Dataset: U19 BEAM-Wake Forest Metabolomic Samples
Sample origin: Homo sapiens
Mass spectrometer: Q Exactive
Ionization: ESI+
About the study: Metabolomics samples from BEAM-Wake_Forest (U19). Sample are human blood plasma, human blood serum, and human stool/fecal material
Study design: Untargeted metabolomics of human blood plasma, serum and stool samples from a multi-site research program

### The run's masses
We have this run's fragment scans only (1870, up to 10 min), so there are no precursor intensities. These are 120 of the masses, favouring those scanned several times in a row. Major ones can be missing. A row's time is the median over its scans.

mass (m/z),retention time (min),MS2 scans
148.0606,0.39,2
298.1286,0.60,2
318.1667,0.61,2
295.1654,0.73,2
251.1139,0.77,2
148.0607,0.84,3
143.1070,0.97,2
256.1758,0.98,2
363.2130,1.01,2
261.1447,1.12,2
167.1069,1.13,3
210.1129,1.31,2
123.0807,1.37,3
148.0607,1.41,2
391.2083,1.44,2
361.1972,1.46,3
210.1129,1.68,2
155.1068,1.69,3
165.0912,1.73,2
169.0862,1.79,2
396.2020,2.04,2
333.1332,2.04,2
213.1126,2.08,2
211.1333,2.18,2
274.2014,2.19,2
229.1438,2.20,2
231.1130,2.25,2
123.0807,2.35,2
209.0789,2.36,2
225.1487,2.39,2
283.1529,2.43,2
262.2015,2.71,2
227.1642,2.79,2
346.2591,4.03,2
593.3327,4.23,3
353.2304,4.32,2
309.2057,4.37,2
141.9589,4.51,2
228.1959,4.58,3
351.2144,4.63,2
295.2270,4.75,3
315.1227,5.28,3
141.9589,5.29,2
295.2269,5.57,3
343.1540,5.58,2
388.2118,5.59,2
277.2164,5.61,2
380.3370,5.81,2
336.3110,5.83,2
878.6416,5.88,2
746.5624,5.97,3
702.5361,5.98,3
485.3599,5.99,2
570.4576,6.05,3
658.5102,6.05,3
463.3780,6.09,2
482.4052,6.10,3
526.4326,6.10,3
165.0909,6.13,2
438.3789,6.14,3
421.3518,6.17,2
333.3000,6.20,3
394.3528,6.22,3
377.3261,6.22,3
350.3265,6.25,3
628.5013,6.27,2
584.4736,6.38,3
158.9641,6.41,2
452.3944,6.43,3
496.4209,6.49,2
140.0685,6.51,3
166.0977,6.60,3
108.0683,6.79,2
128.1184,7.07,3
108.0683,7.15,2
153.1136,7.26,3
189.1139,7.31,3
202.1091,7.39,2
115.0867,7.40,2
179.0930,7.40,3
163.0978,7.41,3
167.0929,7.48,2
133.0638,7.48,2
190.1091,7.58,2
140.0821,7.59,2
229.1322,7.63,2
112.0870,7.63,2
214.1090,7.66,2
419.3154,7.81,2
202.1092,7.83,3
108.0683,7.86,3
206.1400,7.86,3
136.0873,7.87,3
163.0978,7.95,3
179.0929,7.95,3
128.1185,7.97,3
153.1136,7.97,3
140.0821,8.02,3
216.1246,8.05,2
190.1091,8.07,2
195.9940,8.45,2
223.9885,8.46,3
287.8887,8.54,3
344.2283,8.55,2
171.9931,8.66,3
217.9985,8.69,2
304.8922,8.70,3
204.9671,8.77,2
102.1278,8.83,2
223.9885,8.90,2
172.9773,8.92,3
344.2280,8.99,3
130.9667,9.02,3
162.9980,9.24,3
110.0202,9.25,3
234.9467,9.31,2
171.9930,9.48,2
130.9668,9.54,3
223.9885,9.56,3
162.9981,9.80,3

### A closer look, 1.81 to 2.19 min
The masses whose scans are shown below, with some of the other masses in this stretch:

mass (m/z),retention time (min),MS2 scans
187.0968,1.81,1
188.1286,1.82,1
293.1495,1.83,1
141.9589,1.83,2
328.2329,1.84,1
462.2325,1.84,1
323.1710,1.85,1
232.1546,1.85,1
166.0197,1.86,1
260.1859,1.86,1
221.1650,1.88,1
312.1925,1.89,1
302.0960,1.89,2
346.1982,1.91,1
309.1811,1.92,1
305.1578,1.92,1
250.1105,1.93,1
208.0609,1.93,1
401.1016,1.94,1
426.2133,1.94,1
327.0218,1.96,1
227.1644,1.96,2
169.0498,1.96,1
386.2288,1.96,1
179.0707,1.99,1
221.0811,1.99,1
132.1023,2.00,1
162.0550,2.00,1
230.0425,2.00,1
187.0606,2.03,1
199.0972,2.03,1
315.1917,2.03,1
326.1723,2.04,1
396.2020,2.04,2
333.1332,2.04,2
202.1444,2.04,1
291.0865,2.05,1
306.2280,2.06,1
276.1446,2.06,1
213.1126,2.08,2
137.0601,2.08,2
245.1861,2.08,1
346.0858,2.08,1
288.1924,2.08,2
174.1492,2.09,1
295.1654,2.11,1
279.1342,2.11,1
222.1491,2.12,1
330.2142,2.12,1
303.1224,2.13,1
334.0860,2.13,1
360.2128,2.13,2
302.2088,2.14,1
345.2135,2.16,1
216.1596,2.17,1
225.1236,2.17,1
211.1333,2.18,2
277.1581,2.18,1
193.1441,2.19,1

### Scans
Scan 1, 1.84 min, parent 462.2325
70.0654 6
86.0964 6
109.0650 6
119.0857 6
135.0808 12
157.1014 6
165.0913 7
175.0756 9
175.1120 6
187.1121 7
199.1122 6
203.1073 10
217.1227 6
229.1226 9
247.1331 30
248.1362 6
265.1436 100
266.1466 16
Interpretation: Ion C21H36NO10+, likely [M+NH4]+ of C21H32O10; structure open. Class: Prenol lipids.
Peak formulas, by exact mass:
265.1436 = C15H21O4+
247.1331 = C15H19O3+
229.1226 = C15H17O2+
217.1227 = C14H17O2+
203.1073 = C13H15O2+
199.1122 = C14H15O+
187.1121 = C13H15O+
175.1120 = C12H15O+
175.0756 = C11H11O2+
165.0913 = C10H13O2+
157.1014 = C12H13+
135.0808 = C9H11O+
119.0857 = C9H11+
109.0650 = C7H9O+
Chance of each structure for C21H32O10 [M+NH4]+:
dihydrophaseic acid 4-O-glucoside, CC(C=CC1(O)C2(C)COC1(C)CC(OC1OC(CO)C(O)C(O)C1O)C2)=CC(=O)O 0.27
CC1C2(OC3OC(CO)C(O)C(O)C3O)CC34CC(=O)OC3(CC(O)C4C)C1(C)CO2 0.05
not listed 0.68

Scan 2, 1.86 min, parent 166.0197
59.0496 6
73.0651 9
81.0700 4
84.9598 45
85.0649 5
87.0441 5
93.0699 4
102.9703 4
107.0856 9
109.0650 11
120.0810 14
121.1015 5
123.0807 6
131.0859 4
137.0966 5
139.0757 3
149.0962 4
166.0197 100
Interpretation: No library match. No formula scored well.

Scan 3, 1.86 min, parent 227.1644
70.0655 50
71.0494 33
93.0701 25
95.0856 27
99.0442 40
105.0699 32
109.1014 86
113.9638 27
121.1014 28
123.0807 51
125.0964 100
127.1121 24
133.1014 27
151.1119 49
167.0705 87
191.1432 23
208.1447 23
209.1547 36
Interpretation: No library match. No formula scored well. Mass differences fit H2O to 209.1547, 2 H2O to 191.1432. Small ions: 151.1119 C10H15O+, 127.1121 C8H15O+, 125.0964 C8H13O+, 123.0807 C8H11O+, 121.1014 C9H13+, 109.1014 C8H13+, 99.0442 C5H7O2+, 95.0856 C7H11+, 93.0701 C7H9+, 71.0494 C4H7O+.

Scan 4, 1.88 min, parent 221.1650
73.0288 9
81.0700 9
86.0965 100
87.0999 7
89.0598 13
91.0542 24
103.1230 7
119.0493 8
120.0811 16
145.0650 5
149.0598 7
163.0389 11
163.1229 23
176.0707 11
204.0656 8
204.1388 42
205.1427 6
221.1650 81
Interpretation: Composition C13H21N2O+; not identified further. Class: Benzene and substituted derivatives.
Peak formulas, by exact mass:
221.1650 = precursor
204.1388 = C13H18NO+ (NH3 lost)
163.1229 = C10H15N2+ (C3H6O lost)
120.0811 = C8H10N+
119.0493 = C8H7O+
103.1230 = C5H15N2+
91.0542 = C7H7+
86.0965 = C5H12N+
81.0700 = C6H9+

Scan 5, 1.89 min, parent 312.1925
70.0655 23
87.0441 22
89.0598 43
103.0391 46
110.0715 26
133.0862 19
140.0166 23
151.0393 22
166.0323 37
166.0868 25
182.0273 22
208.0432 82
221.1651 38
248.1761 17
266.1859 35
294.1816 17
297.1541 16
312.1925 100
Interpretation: Ion C15H26N3O4+, likely [M+H]+ of C15H25N3O4; structure open. This scan alone may not settle the call.
Peak formulas, by exact mass:
312.1925 = precursor
294.1816 = C15H24N3O3+ (H2O lost)
266.1859 = C14H24N3O2+ (CH2O2 lost)
248.1761 = C14H22N3O+ (CH2O2 + H2O lost)
221.1651 = C13H21N2O+ (C2H5NO3 lost)
166.0868 = C9H12NO2+
151.0393 = C8H7O3+
110.0715 = C5H8N3+
103.0391 = C4H7O3+
87.0441 = C4H7O2+
70.0655 = C4H8N+

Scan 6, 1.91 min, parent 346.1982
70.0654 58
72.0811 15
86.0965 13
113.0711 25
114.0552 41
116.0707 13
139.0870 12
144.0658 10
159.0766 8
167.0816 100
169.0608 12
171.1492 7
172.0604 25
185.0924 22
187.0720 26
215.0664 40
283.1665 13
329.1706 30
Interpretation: Ion C15H28N3O6+, likely [M+H]+ of C15H27N3O6; structure open.
Peak formulas, by exact mass:
329.1706 = C15H25N2O6+ (NH3 lost)
283.1665 = C14H23N2O4+ (CH5NO2 lost)
215.0664 = C8H11N2O5+
187.0720 = C7H11N2O4+
185.0924 = C8H13N2O3+
172.0604 = C7H10NO4+
171.1492 = C9H19N2O+
169.0608 = C7H9N2O3+
167.0816 = C8H11N2O2+
159.0766 = C6H11N2O3+
144.0658 = C6H10NO3+
139.0870 = C7H11N2O+
116.0707 = C5H10NO2+
114.0552 = C5H8NO2+
113.0711 = C5H9N2O+
86.0965 = C5H12N+
72.0811 = C4H10N+
70.0654 = C4H8N+

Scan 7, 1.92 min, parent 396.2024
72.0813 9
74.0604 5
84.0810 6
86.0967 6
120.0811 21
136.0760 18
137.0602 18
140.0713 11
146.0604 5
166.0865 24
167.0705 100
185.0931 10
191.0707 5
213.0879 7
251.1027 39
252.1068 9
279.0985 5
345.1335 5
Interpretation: Tentative composition C20H30NO7+.
Peak formulas, by exact mass:
191.0707 = C11H11O3+
167.0705 = C9H11O3+
166.0865 = C9H12NO2+
137.0602 = C8H9O2+

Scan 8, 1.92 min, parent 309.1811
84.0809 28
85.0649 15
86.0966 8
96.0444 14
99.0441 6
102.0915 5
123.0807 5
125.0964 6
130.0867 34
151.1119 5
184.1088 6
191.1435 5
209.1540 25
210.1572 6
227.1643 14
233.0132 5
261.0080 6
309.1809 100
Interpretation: Ion C16H25N2O4+, likely [M+H]+ of C16H24N2O4; structure open. This scan alone may not settle the call.
Peak formulas, by exact mass:
309.1809 = precursor
227.1643 = C13H23O3+ (C3H2N2O lost)
209.1540 = C13H21O2+
191.1435 = C13H19O+
151.1119 = C10H15O+
130.0867 = C6H12NO2+
125.0964 = C8H13O+
123.0807 = C8H11O+
102.0915 = C5H12NO+
99.0441 = C5H7O2+
96.0444 = C5H6NO+
86.0966 = C5H12N+
85.0649 = C5H9O+
84.0809 = C5H10N+

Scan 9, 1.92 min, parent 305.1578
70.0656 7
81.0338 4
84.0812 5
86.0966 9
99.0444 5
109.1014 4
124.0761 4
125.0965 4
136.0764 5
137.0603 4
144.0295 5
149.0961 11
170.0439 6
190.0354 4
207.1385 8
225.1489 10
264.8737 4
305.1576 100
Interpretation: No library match. No formula scored well. Small ions: 149.0961 C10H13O+, 137.0603 C8H9O2+, 136.0764 C8H10NO+, 125.0965 C8H13O+, 124.0761 C7H10NO+, 109.1014 C8H13+, 99.0444 C5H7O2+, 86.0966 C5H12N+, 84.0812 C5H10N+, 81.0338 C5H5O+, 70.0656 C4H8N+.

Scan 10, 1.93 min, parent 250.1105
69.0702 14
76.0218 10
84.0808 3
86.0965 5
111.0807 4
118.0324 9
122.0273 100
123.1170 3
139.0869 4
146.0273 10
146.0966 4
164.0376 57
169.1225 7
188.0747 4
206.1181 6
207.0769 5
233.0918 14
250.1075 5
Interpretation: Ion C10H20NO4S+, likely [M+H]+ of C10H19NO4S; structure open. Class: Carboxylic acids and derivatives.
Peak formulas, by exact mass:
188.0747 = C8H14NO2S+ (C2H6O2 lost)
169.1225 = C10H17O2+ (H3NO2S lost)
164.0376 = C5H10NO3S+ (C5H10O lost)
146.0273 = C5H8NO2S+
122.0273 = C3H8NO2S+
118.0324 = C4H8NOS+
111.0807 = C7H11O+
86.0965 = C5H12N+
76.0218 = C2H6NS+
69.0702 = C5H9+
Chance of each structure for C10H19NO4S [M+H]+:
N-acetylfelinine*, CC(=O)NC(CSC(C)(C)CCO)C(=O)O 0.17
CC(=O)NC(CSCCC(C)(C)O)C(=O)O 0.04
not listed 0.79

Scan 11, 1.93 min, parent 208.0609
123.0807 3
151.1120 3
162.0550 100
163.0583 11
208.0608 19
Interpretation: Tentative composition C10H10NO4+.
Peak formulas, by exact mass:
208.0608 = precursor
162.0550 = C9H8NO2+ (CH2O2 lost)

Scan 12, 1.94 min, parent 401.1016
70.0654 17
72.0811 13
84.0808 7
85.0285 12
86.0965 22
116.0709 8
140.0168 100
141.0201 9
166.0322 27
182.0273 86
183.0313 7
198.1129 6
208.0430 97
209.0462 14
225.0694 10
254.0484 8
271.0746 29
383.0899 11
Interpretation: Ion C16H21N2O8S+, likely [M+H]+ of C16H20N2O8S; structure open. Class: Carboxylic acids and derivatives.
Peak formulas, by exact mass:
271.0746 = C11H15N2O4S+
254.0484 = C11H12NO4S+
225.0694 = C10H13N2O2S+
208.0430 = C10H10NO2S+
198.1129 = C10H16NO3+
182.0273 = C8H8NO2S+
166.0322 = C8H8NOS+
140.0168 = C6H6NOS+
116.0709 = C5H10NO2+
86.0965 = C5H12N+
85.0285 = C4H5O2+
84.0808 = C5H10N+
72.0811 = C4H10N+
70.0654 = C4H8N+

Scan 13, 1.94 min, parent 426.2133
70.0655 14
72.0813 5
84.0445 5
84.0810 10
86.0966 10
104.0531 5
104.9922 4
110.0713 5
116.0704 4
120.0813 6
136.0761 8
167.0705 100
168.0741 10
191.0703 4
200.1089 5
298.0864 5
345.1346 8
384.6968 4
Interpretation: Ion C21H32NO8+, likely [M+NH4]+ of C21H28O8; structure open.
Peak formulas, by exact mass:
345.1346 = C19H21O6+
191.0703 = C11H11O3+
167.0705 = C9H11O3+

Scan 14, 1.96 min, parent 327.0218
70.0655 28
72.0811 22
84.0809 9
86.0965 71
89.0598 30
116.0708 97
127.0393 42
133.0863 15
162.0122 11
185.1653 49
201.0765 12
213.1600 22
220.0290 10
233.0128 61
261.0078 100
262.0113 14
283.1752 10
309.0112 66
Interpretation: [M+H]+ of C11H10N4O4S2, probably Hirudonucleodisulfide b, CSc1c(C(O)CO)sc2nc3[nH]c(=O)[nH]c(=O)c3nc12.

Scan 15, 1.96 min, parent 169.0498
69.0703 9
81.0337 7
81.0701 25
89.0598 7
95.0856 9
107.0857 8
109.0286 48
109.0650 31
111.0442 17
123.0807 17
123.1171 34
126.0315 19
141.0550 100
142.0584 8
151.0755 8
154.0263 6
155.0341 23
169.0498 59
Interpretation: Ion C8H9O4+, likely [M+H]+ of C8H8O4; structure open.
Peak formulas, by exact mass:
169.0498 = precursor
155.0341 = C7H7O4+ (CH2 lost)
141.0550 = C7H9O3+ (CO lost)
126.0315 = C6H6O3+•
111.0442 = C6H7O2+ (C2H2O2 lost)
109.0286 = C6H5O2+ (C2H4O2 lost)
81.0701 = C6H9+ (C2O4 lost)
81.0337 = C5H5O+ (C3H4O3 lost)
69.0703 = C5H9+ (C3O4 lost)
Chance of each structure for C8H8O4 [M+H]+:
2,6-Dimethoxyquinone, COC1=CC(=O)C=C(OC)C1=O 0.25
2,5-Dimethoxy-1,4-benzoquinone, COC1=CC(=O)C(OC)=CC1=O 0.19
2,3-Dimethoxy-1,4-benzoquinone, COC1=C(OC)C(=O)C=CC1=O 0.07
4,5-dimethoxycyclohexa-3,5-diene-1,2-dione, COC1=CC(=O)C(=O)C=C1OC 0.04
3,5-dimethoxycyclohexa-3,5-diene-1,2-dione, COC1=CC(=O)C(=O)C(OC)=C1 0.03
not listed 0.42

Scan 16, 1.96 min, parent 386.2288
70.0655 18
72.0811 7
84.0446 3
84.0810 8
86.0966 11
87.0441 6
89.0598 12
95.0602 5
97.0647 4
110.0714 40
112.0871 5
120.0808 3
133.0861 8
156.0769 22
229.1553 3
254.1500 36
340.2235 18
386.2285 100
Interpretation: Tentative composition C18H32N3O6+.
Peak formulas, by exact mass:
386.2285 = precursor
340.2235 = C17H30N3O4+ (CH2O2 lost)
254.1500 = C12H20N3O3+
229.1553 = C11H21N2O3+
156.0769 = C6H10N3O2+
133.0861 = C6H13O3+
120.0808 = C8H10N+
112.0871 = C5H10N3+
110.0714 = C5H8N3+
97.0647 = C6H9O+
95.0602 = C5H7N2+
89.0598 = C4H9O2+
87.0441 = C4H7O2+
86.0966 = C5H12N+
84.0810 = C5H10N+
84.0446 = C4H6NO+
72.0811 = C4H10N+
70.0655 = C4H8N+

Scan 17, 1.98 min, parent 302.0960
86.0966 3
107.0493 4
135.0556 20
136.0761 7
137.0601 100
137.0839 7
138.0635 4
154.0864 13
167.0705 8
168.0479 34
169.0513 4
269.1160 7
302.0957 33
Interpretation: Ion C15H16N3O2S+, likely [M+H]+ of C15H15N3O2S; structure open. Class: Benzimidazoles.
Peak formulas, by exact mass:
302.0957 = precursor
168.0479 = C8H10NOS+
154.0864 = C8H12NO2+
137.0601 = C8H9O2+
136.0761 = C8H10NO+
135.0556 = C7H7N2O+
Chance of each structure for C15H15N3O2S [M+H]+:
Cc1c[nH]c(CSc2nc3ccc(O)cc3[nH]2)c(C)c1=O 0.34
COc1ccnc(CSc2nc3ccc(O)cc3[nH]2)c1C (in silico) 0.06
not listed 0.60

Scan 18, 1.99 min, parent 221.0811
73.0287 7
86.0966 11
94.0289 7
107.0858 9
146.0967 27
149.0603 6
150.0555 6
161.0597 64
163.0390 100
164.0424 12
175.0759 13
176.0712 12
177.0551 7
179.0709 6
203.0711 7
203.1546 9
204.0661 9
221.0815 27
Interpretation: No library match. No formula scored well. Mass differences fit CH2O2 to 175.0759, C2H4O2 to 161.0597. Small ions: 107.0858 C8H11+, 86.0966 C5H12N+, 73.0287 C3H5O2+.

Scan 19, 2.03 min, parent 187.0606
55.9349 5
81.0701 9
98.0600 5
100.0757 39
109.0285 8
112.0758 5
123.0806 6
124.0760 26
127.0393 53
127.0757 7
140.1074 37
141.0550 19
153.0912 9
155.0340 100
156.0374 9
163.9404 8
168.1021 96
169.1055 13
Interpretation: Ion C8H11O5+, likely [M+H]+ of C8H10O5; structure open. Some main peaks are unassigned, so the spectrum may be mixed.

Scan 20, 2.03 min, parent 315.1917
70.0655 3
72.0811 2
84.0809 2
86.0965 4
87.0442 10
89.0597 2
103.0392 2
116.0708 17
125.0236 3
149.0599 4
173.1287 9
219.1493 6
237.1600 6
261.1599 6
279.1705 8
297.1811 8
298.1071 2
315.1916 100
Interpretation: Tentative composition C15H27N2O5+.
Peak formulas, by exact mass:
315.1916 = precursor
297.1811 = C15H25N2O4+ (H2O lost)
279.1705 = C15H23N2O3+ (2 H2O lost)
261.1599 = C15H21N2O2+ (3 H2O lost)
237.1600 = C13H21N2O2+ (C2H6O3 lost)
219.1493 = C13H19N2O+
173.1287 = C8H17N2O2+
149.0599 = C9H9O2+
125.0236 = C6H5O3+
116.0708 = C5H10NO2+
103.0392 = C4H7O3+
89.0597 = C4H9O2+
87.0442 = C4H7O2+
86.0965 = C5H12N+
84.0809 = C5H10N+
72.0811 = C4H10N+
70.0655 = C4H8N+

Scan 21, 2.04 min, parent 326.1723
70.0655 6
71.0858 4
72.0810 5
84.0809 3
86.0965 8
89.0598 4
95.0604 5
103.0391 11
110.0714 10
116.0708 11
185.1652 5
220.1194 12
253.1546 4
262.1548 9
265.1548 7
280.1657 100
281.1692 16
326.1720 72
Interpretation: Ion C15H24N3O5+, likely [M+H]+ of C15H23N3O5; structure open.
Peak formulas, by exact mass:
326.1720 = precursor
280.1657 = C14H22N3O3+ (CH2O2 lost)
265.1548 = C14H21N2O3+ (CH3NO2 lost)
262.1548 = C14H20N3O2+ (CH2O2 + H2O lost)
253.1546 = C13H21N2O3+ (C2H3NO2 lost)
185.1652 = C10H21N2O+
116.0708 = C5H10NO2+
110.0714 = C5H8N3+
103.0391 = C4H7O3+
95.0604 = C5H7N2+
86.0965 = C5H12N+
72.0810 = C4H10N+
70.0655 = C4H8N+

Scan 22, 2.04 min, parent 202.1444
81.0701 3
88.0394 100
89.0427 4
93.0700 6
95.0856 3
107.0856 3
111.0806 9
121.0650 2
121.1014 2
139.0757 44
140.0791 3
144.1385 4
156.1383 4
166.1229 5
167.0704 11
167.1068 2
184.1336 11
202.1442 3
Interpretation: Tentative composition C10H20NO3+.
Peak formulas, by exact mass:
202.1442 = precursor
184.1336 = C10H18NO2+ (H2O lost)
166.1229 = C10H16NO+ (2 H2O lost)
156.1383 = C9H18NO+ (CH2O2 lost)
139.0757 = C8H11O2+
111.0806 = C7H11O+ (C3H9NO2 lost)
93.0700 = C7H9+
88.0394 = C3H6NO2+

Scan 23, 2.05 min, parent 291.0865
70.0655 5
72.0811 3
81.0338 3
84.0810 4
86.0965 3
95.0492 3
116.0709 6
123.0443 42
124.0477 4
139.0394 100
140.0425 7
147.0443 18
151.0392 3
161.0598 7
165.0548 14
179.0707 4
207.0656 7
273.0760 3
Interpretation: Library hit: epicatechin; C15H14O6; [M+H]+; Oc1cc(O)c2c(c1)OC(c1ccc(O)c(O)c1)C(O)C2. Could also be 3`,4,4`,5,7-Pentahydroxyflavan (Oc1cc(O)c2c(c1)OC(c1ccc(O)c(O)c1)CC2O). Compound class: Flavonoids.
Peak formulas, by exact mass:
207.0656 = C11H11O4+ (C4H4O2 lost)
179.0707 = C10H11O3+
165.0548 = C9H9O3+
161.0598 = C10H9O2+
151.0392 = C8H7O3+
147.0443 = C9H7O2+
139.0394 = C7H7O3+
123.0443 = C7H7O2+
95.0492 = C6H7O+

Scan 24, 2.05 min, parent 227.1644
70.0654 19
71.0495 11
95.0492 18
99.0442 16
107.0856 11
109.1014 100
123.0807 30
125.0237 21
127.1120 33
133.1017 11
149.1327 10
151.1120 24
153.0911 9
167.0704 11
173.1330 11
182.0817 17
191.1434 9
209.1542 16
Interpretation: The ion is best explained as C13H23O3+.
Peak formulas, by exact mass:
209.1542 = C13H21O2+ (H2O lost)
191.1434 = C13H19O+ (2 H2O lost)
173.1330 = C13H17+ (3 H2O lost)
153.0911 = C9H13O2+ (C4H10O lost)
151.1120 = C10H15O+ (C3H8O2 lost)
149.1327 = C11H17+ (C2H6O3 lost)
133.1017 = C10H13+
127.1120 = C8H15O+
123.0807 = C8H11O+
109.1014 = C8H13+
107.0856 = C8H11+
99.0442 = C5H7O2+
95.0492 = C6H7O+
71.0495 = C4H7O+

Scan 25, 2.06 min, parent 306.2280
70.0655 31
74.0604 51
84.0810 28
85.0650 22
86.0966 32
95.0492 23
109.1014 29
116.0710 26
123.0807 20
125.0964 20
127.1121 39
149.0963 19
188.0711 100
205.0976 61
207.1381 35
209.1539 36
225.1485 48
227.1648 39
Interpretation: Tentative composition C15H32NO5+. This scan alone may not settle the call.
Peak formulas, by exact mass:
227.1648 = C13H23O3+
225.1485 = C13H21O3+
209.1539 = C13H21O2+
207.1381 = C13H19O2+
149.0963 = C10H13O+
127.1121 = C8H15O+
125.0964 = C8H13O+
123.0807 = C8H11O+
116.0710 = C5H10NO2+
109.1014 = C8H13+
95.0492 = C6H7O+
86.0966 = C5H12N+
85.0650 = C5H9O+
84.0810 = C5H10N+
74.0604 = C3H8NO+
70.0655 = C4H8N+

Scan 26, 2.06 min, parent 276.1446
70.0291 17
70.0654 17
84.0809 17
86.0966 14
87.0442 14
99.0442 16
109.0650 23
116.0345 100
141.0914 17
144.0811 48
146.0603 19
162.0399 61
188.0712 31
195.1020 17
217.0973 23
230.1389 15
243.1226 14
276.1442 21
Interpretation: Ion C12H22NO6+, likely [M+H]+ of C12H21NO6; structure open.
Peak formulas, by exact mass:
276.1442 = precursor
230.1389 = C11H20NO4+ (CH2O2 lost)
195.1020 = C11H15O3+
188.0712 = C11H10NO2+
162.0399 = C5H8NO5+
146.0603 = C9H8NO+
144.0811 = C10H10N+
141.0914 = C8H13O2+
116.0345 = C4H6NO3+
109.0650 = C7H9O+
99.0442 = C5H7O2+
87.0442 = C4H7O2+
86.0966 = C5H12N+
84.0809 = C5H10N+
70.0654 = C4H8N+
70.0291 = C3H4NO+
Chance of each structure for C12H21NO6 [M+H]+:
CCCCCC(O)CC(=O)NC(CC(=O)O)C(=O)O (in silico) 0.06
O=C(O)CC(NC(=O)CCCCCCCO)C(=O)O (in silico) 0.05
CCCCCCC(O)C(=O)NC(CC(=O)O)C(=O)O (in silico) 0.04
not listed 0.85

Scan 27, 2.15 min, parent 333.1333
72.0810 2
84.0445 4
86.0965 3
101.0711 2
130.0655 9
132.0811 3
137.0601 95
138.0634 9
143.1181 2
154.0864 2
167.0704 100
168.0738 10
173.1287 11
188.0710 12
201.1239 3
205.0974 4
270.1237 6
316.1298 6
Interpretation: Composition C18H21O6+; not identified further.
Peak formulas, by exact mass:
167.0704 = C9H11O3+
137.0601 = C8H9O2+

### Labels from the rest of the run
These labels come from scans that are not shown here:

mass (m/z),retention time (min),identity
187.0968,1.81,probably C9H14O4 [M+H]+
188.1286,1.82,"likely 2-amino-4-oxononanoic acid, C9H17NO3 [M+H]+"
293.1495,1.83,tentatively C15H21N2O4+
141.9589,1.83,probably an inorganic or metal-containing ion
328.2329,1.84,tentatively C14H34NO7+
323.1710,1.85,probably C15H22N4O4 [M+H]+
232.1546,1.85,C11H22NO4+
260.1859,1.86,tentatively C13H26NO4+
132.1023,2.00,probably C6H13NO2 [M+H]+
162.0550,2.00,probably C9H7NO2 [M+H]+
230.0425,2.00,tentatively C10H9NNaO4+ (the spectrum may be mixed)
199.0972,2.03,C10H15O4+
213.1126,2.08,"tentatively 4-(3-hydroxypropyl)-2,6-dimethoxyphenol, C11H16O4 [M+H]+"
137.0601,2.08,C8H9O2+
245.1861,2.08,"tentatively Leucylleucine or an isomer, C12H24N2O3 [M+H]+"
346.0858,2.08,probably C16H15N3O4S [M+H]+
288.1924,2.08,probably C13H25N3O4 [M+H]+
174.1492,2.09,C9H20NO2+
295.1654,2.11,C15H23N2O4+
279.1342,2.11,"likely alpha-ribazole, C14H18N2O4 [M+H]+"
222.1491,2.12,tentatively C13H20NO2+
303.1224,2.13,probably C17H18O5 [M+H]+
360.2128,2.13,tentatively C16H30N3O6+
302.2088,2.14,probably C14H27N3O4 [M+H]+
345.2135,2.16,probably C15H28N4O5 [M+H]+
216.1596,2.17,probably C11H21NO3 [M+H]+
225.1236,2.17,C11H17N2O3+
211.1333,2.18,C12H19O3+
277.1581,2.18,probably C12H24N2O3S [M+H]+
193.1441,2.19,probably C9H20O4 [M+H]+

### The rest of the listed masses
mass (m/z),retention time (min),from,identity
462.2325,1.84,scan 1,probably C21H32O10 [M+NH4]+
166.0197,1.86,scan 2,no label
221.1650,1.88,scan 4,C13H21N2O+
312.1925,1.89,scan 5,probably C15H25N3O4 [M+H]+
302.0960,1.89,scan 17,probably C15H15N3O2S [M+H]+
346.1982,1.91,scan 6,probably C15H27N3O6 [M+H]+
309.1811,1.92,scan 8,probably C16H24N2O4 [M+H]+
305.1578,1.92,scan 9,no label
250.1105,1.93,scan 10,probably C10H19NO4S [M+H]+
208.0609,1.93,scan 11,tentatively C10H10NO4+
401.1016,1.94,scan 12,probably C16H20N2O8S [M+H]+
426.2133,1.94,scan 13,probably C21H28O8 [M+NH4]+
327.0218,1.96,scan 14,"likely Hirudonucleodisulfide b, C11H10N4O4S2 [M+H]+"
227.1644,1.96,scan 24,C13H23O3+
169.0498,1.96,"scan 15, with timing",probably [M+H-H2O]+ of the molecule that gives 187.0606 (C8H10O5)
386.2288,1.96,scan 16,tentatively C18H32N3O6+
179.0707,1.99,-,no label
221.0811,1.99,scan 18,no label
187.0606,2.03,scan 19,probably C8H10O5 [M+H]+ (the spectrum may be mixed)
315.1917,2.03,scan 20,tentatively C15H27N2O5+
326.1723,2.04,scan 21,probably C15H23N3O5 [M+H]+
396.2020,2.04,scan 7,tentatively C20H30NO7+
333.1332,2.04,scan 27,C18H21O6+
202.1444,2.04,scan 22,tentatively C10H20NO3+
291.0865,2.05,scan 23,"putatively epicatechin or an isomer, C15H14O6 [M+H]+"
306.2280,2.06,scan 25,tentatively C15H32NO5+
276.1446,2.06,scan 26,probably C12H21NO6 [M+H]+
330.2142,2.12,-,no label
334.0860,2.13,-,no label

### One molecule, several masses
- At 2.03 min, 2 masses probably come from one molecule, C8H10O5: 187.0606 [M+H]+ and 169.0498 [M+H-H2O]+.